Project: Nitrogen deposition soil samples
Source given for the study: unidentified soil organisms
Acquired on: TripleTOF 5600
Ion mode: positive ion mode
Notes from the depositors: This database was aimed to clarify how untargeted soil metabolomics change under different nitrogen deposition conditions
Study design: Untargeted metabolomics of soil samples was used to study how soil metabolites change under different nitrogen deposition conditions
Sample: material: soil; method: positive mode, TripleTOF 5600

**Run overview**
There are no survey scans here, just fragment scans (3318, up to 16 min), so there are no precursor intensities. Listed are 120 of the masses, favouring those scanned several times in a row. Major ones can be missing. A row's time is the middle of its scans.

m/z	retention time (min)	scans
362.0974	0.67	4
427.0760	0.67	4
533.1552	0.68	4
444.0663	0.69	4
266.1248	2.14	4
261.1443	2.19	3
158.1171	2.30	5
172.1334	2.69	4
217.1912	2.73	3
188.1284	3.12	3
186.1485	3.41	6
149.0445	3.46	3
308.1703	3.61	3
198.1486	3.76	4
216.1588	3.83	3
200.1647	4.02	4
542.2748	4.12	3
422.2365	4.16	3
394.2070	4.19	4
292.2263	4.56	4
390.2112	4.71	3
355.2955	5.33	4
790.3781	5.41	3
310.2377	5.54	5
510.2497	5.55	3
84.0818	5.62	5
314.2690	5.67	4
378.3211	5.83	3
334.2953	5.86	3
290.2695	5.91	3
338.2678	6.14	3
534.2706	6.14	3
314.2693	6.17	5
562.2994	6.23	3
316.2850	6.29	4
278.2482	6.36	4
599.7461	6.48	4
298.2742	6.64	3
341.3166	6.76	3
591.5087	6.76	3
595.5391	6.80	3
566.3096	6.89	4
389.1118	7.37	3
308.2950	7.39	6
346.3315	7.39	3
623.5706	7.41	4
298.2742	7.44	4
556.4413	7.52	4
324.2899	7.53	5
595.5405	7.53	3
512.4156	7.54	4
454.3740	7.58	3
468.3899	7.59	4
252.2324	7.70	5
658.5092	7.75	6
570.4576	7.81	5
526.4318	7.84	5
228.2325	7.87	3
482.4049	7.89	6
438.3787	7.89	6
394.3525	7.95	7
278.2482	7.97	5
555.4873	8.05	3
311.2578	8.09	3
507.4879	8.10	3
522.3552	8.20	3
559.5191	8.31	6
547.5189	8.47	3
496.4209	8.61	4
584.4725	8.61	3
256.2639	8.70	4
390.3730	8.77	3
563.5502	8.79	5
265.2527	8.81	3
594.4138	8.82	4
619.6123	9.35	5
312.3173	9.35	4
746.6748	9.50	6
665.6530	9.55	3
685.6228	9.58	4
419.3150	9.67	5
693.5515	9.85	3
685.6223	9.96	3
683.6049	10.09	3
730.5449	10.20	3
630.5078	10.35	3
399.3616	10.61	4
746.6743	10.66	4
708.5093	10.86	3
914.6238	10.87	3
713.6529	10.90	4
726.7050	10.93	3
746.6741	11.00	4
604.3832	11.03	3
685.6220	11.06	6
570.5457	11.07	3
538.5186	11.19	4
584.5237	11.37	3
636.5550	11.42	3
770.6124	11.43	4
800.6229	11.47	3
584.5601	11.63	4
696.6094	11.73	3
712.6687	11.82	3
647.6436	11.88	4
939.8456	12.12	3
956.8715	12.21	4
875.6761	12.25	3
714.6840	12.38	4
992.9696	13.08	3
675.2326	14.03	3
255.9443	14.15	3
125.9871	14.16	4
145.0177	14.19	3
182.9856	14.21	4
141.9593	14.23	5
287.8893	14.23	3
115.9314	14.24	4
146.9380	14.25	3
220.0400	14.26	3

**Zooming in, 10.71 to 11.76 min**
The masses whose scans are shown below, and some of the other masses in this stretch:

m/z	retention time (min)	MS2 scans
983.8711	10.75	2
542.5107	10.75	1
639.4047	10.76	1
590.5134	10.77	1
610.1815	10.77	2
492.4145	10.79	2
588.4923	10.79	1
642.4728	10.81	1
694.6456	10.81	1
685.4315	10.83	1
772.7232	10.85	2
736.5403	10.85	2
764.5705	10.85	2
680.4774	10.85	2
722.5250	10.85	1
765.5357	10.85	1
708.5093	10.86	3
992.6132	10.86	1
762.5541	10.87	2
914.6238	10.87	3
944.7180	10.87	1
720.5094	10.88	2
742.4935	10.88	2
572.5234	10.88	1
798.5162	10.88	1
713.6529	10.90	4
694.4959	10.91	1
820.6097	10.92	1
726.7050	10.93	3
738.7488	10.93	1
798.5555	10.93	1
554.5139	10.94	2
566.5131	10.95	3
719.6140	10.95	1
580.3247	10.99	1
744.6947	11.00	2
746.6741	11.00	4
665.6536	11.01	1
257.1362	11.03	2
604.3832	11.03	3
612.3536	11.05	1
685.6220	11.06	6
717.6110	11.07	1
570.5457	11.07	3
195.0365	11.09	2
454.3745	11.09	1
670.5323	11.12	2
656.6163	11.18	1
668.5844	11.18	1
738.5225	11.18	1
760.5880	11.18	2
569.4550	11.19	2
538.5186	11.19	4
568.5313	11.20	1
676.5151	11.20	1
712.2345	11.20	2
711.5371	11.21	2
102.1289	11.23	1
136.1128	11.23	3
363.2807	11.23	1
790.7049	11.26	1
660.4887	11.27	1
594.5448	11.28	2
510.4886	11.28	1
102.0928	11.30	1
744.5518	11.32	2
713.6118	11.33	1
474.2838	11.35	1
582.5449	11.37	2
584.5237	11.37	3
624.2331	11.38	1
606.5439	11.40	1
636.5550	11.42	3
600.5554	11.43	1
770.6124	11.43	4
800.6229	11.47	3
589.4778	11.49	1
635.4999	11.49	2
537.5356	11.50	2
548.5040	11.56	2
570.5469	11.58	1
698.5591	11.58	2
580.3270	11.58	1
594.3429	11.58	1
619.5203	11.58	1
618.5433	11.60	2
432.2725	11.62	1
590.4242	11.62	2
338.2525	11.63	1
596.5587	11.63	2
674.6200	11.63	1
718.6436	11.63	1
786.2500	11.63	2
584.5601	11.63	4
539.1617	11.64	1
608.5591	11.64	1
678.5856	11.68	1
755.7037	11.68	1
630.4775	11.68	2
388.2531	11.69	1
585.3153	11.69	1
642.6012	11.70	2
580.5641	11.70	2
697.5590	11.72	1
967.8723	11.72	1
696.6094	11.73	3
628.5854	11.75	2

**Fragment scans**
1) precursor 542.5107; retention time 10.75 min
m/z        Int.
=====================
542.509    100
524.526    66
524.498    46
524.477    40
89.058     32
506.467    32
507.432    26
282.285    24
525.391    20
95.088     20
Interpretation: Losses from the precursor: H2O to 524.498. No formula scored well. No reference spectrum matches.

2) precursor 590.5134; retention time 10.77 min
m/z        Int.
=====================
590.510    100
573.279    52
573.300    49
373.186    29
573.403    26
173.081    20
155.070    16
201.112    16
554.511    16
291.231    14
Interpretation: Tentative composition C35H69NNaO4+. This ion alone may not settle the call.

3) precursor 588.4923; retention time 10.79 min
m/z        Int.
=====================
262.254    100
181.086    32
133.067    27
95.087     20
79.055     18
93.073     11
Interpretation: A weak lead: Cer 35:2;O3, C35H67NO4, [M+Na]+. This ion alone may not settle the call.
Fragment ions: 262.254 = C18H32N+ | 181.086 = C10H13O3+ | 133.067 = C9H9O+ | 79.055 = C6H7+

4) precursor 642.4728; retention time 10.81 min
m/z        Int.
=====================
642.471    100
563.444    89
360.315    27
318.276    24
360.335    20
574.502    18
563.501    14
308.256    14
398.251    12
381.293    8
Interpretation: Tentative composition C37H65NNaO6+. This ion alone may not settle the call.
Fragment ions: 642.471 = precursor | 563.444 = C36H60NaO3+ loss of CH5NO3 | 360.315 = C20H42NO4+ | 318.276 = C19H37NNaO+ | 308.256 = C17H35NNaO2+

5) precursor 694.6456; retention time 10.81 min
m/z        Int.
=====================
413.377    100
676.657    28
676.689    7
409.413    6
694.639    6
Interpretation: Tentative formulas, best first: C42H84N3O4+ 0.33. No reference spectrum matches.

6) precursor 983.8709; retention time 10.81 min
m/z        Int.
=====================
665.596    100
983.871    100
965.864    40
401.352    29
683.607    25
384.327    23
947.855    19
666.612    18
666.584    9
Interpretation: Losses from the precursor: H2O to 965.864, 2 H2O to 947.855. No formula scored well. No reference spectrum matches.

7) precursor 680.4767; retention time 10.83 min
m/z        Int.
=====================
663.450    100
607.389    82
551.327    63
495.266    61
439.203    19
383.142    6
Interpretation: Likely Tris(2,4-di-tert-butylphenyl)phosphate, CC(C)(C)c1ccc(OP(=O)(Oc2ccc(C(C)(C)C)cc2C(C)(C)C)Oc2ccc(C(C)(C)C)cc2C(C)(C)C)c(C(C)(C)C)c1 (C42H63O4P, [M+NH4]+).
Structure candidates for C42H63O4P [M+NH4]+, most likely first: Tris(2,4-di-tert-butylphenyl)phosphate, CC(C)(C)c1ccc(OP(=O)(Oc2ccc(C(C)(C)C)cc2C(C)(C)C)Oc2ccc(C(C)(C)C)cc2C(C)(C)C)c(C(C)(C)C)c1, p=0.73 | tris(3,5-ditert-butylphenyl) phosphate, CC(C)(C)c1cc(OP(=O)(Oc2cc(C(C)(C)C)cc(C(C)(C)C)c2)Oc2cc(C(C)(C)C)cc(C(C)(C)C)c2)cc(C(C)(C)C)c1, p=0.04 | something else, p=0.23
Fragment ions: 663.450 = C42H64O4P+ loss of NH3 | 607.389 = C38H56O4P+ loss of C4H11N | 551.327 = C34H48O4P+ | 495.266 = C30H40O4P+ | 439.203 = C26H32O4P+ | 383.142 = C22H24O4P+

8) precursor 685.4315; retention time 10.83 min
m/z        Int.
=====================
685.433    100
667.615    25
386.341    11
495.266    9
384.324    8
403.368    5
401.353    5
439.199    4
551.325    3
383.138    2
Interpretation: Elutes with scan 7, and together they fit one molecule, C42H63O4P, as [M+NH4]+ there and [M+Na]+ here. That would make the ion C42H63NaO4P+.

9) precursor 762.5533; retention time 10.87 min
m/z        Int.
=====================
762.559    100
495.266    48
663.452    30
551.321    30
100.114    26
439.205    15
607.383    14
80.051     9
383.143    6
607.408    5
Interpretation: Fragments with one fitting formula: 100.114 C6H14N+, 80.051 C5H6N+. No formula scored well. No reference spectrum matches.

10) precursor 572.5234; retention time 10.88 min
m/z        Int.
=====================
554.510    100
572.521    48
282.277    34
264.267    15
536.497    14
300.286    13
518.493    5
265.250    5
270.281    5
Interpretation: A weak lead: Cer 34:0;O4, C34H69NO5, [M+H]+.
Fragment ions: 572.521 = precursor | 554.510 = C34H68NO4+ loss of H2O | 518.493 = C34H64NO2+ loss of 3 H2O | 282.277 = C18H36NO+ | 270.281 = C17H36NO+ | 265.250 = C18H33O+ | 264.267 = C18H34N+

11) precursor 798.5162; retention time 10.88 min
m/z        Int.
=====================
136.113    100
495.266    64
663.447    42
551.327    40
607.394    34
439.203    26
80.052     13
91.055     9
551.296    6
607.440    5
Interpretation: Fragments with one fitting formula: 136.113 C9H14N+, 91.055 C7H7+. No formula scored well. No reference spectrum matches.

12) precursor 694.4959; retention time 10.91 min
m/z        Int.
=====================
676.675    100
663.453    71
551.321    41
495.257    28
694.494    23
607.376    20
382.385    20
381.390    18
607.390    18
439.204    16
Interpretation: Losses from the precursor: CH5N to 663.453. No formula scored well. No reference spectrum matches.

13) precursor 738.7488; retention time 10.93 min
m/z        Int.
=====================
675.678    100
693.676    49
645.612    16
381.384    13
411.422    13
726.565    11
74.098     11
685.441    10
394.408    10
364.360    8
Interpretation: Tentative formulas, best first: C51H96NO+ 0.50. Assuming C51H96NO+: assigned product ions: 675.678 C49H87+, 394.408 C26H52NO+, 364.360 C24H46NO+. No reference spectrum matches.

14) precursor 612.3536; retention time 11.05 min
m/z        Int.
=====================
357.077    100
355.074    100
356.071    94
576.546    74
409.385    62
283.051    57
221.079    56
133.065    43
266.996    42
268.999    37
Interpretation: No formula scored well. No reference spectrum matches.

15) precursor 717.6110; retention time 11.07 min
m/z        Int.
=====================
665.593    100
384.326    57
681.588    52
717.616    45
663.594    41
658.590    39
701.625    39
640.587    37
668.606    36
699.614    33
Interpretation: Losses from the precursor: 2 H2O to 681.588. No formula scored well. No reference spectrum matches.

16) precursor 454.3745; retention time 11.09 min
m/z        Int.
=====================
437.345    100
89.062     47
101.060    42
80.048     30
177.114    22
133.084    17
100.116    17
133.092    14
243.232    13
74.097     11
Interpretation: Losses from the precursor: NH3 to 437.345. Fragments with one fitting formula: 74.097 C4H12N+. No formula scored well. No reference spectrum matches.

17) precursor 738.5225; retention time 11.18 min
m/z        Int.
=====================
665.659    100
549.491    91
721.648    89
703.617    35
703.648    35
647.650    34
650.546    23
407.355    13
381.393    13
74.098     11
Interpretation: Tentative composition C38H77NO10P+. This scan alone may not settle the call.

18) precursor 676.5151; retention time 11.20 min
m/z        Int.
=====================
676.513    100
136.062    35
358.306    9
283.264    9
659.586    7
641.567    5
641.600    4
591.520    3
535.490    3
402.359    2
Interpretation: Tentative formulas, best first: C40H70NO7+ 0.28. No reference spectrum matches.

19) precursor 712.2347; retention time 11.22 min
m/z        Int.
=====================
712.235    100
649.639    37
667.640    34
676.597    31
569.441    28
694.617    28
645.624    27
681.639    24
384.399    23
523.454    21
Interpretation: No formula scored well. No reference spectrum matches.

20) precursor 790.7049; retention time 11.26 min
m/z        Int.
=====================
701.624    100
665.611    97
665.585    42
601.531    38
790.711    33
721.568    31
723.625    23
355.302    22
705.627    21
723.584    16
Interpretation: No formula scored well. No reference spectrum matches.

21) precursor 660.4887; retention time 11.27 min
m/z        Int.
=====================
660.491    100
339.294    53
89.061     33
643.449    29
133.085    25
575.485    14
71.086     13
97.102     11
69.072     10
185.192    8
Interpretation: Tentative composition C32H70NO12+.
Fragment ions: 660.491 = precursor | 185.192 = C12H25O+ | 133.085 = C6H13O3+ | 97.102 = C7H13+ | 89.061 = C4H9O2+ | 71.086 = C5H11+

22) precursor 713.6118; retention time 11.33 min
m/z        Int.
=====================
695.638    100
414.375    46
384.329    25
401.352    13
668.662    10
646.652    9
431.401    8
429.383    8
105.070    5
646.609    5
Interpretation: Tentative composition C42H82NO7+. What was isolated is the M+1 isotope of that ion.

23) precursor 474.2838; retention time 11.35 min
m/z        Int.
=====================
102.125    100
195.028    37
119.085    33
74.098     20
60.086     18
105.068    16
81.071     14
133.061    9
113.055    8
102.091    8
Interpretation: Fragments with one fitting formula: 81.071 C6H9+, 74.098 C4H12N+. No formula scored well. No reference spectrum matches.

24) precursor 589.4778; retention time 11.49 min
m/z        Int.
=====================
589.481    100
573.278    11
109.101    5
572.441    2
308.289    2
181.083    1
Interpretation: Composition C35H66NaO5+; not identified further. This ion alone may not settle the call.

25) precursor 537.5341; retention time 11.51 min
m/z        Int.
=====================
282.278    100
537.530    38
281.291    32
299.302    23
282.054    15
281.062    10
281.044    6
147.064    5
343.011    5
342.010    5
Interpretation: Tentatively N-[2-(hexadecanoylamino)ethyl]hexadecanamide, CCCCCCCCCCCCCCCC(=O)NCCNC(=O)CCCCCCCCCCCCCCC or a related isomer (C34H68N2O2, [M+H]+). This scan alone may not settle the call.
Fragment ions: 537.530 = precursor | 282.278 = C18H36NO+

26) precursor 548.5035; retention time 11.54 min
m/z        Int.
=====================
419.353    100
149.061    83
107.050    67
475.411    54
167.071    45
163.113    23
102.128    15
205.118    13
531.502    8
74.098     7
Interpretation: [M+NH4]+ of C35H62O3; probably Irganox 1076, CCCCCCCCCCCCCCCCCCOC(=O)CCc1cc(C(C)(C)C)c(O)c(C(C)(C)C)c1 or a near isomer.
Fragment ions: 475.411 = C31H55O3+ loss of C4H11N | 419.353 = C27H47O3+ | 167.071 = C9H11O3+ | 163.113 = C11H15O+ | 149.061 = C9H9O2+ | 107.050 = C7H7O+

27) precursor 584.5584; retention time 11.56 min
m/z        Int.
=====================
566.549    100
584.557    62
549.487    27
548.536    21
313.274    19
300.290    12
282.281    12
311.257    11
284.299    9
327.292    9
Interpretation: C36H74NO4+; most likely C36H73NO4 as [M+H]+. No structure assigned. Likely class: Sphingolipids.
Fragment ions: 584.557 = precursor | 566.549 = C36H72NO3+ loss of H2O | 548.536 = C36H70NO2+ loss of 2 H2O | 327.292 = C20H39O3+ | 313.274 = C19H37O3+ | 311.257 = C19H35O3+ | 300.290 = C18H38NO2+ | 282.281 = C18H36NO+

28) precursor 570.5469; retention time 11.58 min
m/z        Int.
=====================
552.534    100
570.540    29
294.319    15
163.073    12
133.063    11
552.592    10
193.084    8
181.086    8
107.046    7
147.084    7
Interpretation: Tentative composition C35H72NO4+. This scan alone may not settle the call.
Fragment ions: 570.540 = precursor | 552.534 = C35H70NO3+ loss of H2O

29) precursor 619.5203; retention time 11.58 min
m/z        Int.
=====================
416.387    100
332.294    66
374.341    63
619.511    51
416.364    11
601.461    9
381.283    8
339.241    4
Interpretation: Tentative formulas, best first: C41H67N2O2+ 0.18. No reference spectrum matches.

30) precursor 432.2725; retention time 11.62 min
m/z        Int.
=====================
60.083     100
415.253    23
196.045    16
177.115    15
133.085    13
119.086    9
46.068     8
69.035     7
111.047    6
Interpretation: Fragments with one fitting formula: 119.086 C9H11+, 69.035 C4H5O+. No formula scored well. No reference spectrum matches.

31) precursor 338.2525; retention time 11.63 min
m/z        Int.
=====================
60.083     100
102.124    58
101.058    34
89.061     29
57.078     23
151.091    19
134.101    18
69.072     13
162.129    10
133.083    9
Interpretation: Fragments with one fitting formula: 162.129 C11H16N+, 89.061 C4H9O2+. Often a marker: 89.061 (polyethylene glycol unit); isomers are possible. No formula scored well. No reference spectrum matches.

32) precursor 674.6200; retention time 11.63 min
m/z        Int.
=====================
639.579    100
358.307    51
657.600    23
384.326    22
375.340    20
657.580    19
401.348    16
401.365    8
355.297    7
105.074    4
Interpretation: Tentative formulas, best first: C42H80N3O3+ 0.41. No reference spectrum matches.

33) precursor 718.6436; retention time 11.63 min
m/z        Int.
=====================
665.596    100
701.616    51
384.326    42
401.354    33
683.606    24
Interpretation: C44H84N3O4+; most likely C44H80N2O4 as [M+NH4]+. No structure assigned.
Fragment ions: 701.616 = C44H81N2O4+ loss of NH3 | 683.606 = C44H79N2O3+ loss of H2O + NH3 | 665.596 = C44H77N2O2+ loss of 2 H2O + NH3 | 401.354 = C26H45N2O+

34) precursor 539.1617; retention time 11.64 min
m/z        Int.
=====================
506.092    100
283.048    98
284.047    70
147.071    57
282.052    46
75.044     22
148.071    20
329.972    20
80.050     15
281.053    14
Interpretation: Fragments with one fitting formula: 80.050 C5H6N+, 75.044 C3H7O2+. No formula scored well. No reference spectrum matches.

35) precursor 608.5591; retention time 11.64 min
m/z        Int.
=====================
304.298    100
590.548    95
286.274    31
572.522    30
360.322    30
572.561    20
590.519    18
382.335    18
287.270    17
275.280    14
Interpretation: Probably Cer 38:2;O3, C38H73NO4, as [M+H]+.
Fragment ions: 590.548 = C38H72NO3+ loss of H2O | 382.335 = C23H44NO3+ | 304.298 = C21H38N+ | 286.274 = C17H36NO2+

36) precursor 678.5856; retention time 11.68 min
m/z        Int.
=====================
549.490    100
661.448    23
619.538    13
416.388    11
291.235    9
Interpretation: Tentative formulas, best first: C38H80NO8+ 0.13. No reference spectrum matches.

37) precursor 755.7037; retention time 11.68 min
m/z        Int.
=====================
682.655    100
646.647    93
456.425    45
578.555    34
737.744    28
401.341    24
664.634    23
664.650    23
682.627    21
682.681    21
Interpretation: No formula scored well. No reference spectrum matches.

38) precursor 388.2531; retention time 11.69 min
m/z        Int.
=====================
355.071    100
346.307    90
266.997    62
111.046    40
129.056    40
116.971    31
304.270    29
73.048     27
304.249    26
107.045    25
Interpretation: Fragments with one fitting formula: 111.046 C6H7O2+. No formula scored well. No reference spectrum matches.

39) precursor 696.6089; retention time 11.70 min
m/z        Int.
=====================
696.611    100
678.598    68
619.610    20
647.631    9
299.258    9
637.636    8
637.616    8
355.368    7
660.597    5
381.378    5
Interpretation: Tentative composition C42H82NO6+. This scan alone may not settle the call.
Fragment ions: 696.611 = precursor | 678.598 = C42H80NO5+ loss of H2O | 660.597 = C42H78NO4+ loss of 2 H2O | 637.616 = C41H81O4+ loss of CHNO2 | 299.258 = C18H35O3+

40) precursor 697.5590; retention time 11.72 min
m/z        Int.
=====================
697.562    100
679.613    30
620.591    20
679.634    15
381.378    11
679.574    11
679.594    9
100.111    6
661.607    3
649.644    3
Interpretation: Likely inorganic or metal-containing ion. This scan alone may not settle the call.

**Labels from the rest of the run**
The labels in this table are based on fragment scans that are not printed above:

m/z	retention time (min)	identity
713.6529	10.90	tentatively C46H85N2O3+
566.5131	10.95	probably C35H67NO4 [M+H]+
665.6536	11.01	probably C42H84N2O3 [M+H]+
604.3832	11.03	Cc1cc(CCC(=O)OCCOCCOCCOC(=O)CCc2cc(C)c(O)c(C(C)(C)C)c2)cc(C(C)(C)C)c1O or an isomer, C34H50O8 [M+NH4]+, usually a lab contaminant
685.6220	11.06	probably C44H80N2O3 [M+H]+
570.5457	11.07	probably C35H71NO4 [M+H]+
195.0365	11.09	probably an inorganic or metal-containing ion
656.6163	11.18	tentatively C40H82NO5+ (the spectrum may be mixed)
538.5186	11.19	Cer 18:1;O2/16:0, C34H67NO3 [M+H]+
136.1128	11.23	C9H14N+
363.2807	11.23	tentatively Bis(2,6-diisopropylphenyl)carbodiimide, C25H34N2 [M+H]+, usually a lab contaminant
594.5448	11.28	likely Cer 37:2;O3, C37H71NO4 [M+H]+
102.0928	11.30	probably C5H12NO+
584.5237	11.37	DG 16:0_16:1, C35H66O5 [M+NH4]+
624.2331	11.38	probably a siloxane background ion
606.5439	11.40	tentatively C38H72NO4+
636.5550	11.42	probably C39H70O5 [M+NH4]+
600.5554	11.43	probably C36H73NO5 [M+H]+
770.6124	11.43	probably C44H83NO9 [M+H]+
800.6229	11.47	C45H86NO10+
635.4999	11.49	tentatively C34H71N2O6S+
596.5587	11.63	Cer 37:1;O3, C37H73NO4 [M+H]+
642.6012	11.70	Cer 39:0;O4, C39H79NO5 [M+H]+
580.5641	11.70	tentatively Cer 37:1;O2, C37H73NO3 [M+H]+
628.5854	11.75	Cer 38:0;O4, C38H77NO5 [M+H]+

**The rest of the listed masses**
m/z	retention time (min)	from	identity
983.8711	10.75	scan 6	not assigned
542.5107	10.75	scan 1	not assigned
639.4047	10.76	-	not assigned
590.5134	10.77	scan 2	tentatively C35H69NNaO4+
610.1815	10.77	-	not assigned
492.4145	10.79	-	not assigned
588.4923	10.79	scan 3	tentatively Cer 35:2;O3, C35H67NO4 [M+Na]+
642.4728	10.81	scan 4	tentatively C37H65NNaO6+
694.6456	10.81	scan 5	not assigned
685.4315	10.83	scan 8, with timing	probably [M+Na]+ of the molecule that gives 680.4774 (likely Tris(2,4-di-tert-butylphenyl)phosphate), usually a lab contaminant
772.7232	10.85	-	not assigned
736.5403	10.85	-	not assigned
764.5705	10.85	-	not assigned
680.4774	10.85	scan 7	likely Tris(2,4-di-tert-butylphenyl)phosphate, C42H63O4P [M+NH4]+, usually a lab contaminant
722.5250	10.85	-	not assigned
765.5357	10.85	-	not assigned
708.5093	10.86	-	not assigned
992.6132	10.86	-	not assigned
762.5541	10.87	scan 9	not assigned
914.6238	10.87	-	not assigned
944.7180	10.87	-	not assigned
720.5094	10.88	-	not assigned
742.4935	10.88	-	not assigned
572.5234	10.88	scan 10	tentatively Cer 34:0;O4, C34H69NO5 [M+H]+
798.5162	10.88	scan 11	not assigned
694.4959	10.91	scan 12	not assigned
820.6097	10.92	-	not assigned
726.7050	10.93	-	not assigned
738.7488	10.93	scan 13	not assigned
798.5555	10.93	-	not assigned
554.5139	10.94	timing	probably [M+H-H2O]+ of the molecule that gives 572.5234 (tentatively Cer 34:0;O4)
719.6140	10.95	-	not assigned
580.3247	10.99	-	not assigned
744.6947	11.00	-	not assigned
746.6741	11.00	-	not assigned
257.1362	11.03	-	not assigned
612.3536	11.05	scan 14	not assigned
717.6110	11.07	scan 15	not assigned
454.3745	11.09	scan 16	not assigned
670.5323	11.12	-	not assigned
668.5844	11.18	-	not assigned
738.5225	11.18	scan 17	tentatively C38H77NO10P+
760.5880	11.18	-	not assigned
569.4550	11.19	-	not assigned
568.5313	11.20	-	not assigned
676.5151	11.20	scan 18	not assigned
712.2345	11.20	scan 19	not assigned
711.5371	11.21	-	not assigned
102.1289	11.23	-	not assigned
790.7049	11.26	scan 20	not assigned
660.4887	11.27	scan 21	tentatively C32H70NO12+
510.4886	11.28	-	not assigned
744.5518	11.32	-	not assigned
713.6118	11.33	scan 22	perhaps an isotope peak of C42H82NO7+
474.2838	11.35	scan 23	not assigned
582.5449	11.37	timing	probably [M+H-H2O]+ of the molecule that gives 600.5554 (C36H73NO5)
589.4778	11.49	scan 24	probably C35H66NaO5+
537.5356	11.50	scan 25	tentatively N-[2-(hexadecanoylamino)ethyl]hexadecanamide or an isomer, C34H68N2O2 [M+H]+, usually a lab contaminant
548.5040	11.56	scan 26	likely Irganox 1076 or an isomer, C35H62O3 [M+NH4]+, usually a lab contaminant
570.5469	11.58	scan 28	tentatively C35H72NO4+
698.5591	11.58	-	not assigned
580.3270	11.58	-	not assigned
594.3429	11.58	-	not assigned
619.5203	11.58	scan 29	not assigned
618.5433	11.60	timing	probably [M+Na]+ of the molecule that gives 596.5587 (Cer 37:1;O3)
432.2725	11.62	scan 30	not assigned
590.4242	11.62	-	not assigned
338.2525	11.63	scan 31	not assigned
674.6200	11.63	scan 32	not assigned
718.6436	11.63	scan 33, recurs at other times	probably C44H80N2O4 [M+NH4]+ (perhaps background, or a peak's tail)
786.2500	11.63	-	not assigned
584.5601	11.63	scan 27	probably C36H73NO4 [M+H]+
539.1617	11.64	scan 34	not assigned
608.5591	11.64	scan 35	likely Cer 38:2;O3, C38H73NO4 [M+H]+
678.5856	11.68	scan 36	not assigned
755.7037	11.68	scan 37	not assigned
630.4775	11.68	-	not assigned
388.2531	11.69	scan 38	not assigned
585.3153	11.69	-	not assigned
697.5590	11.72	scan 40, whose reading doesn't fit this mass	not assigned
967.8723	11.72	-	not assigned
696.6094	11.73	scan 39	tentatively C42H82NO6+

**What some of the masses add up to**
- At 10.85 min, 2 masses probably come from one molecule, likely Tris(2,4-di-tert-butylphenyl)phosphate (C42H63O4P), usually a lab contaminant: 680.4774 [M+NH4]+ and 685.4315 [M+Na]+.
- At 10.88 min, 2 masses probably come from one molecule, tentatively Cer 34:0;O4 (C34H69NO5): 572.5234 [M+H]+ and 554.5139 [M+H-H2O]+.
- At 11.43 min, 2 masses probably come from one molecule, C36H73NO5: 600.5554 [M+H]+ and 582.5449 [M+H-H2O]+.
- At 11.63 min, 2 masses probably come from one molecule, Cer 37:1;O3 (C37H73NO4): 596.5587 [M+H]+ and 618.5433 [M+Na]+.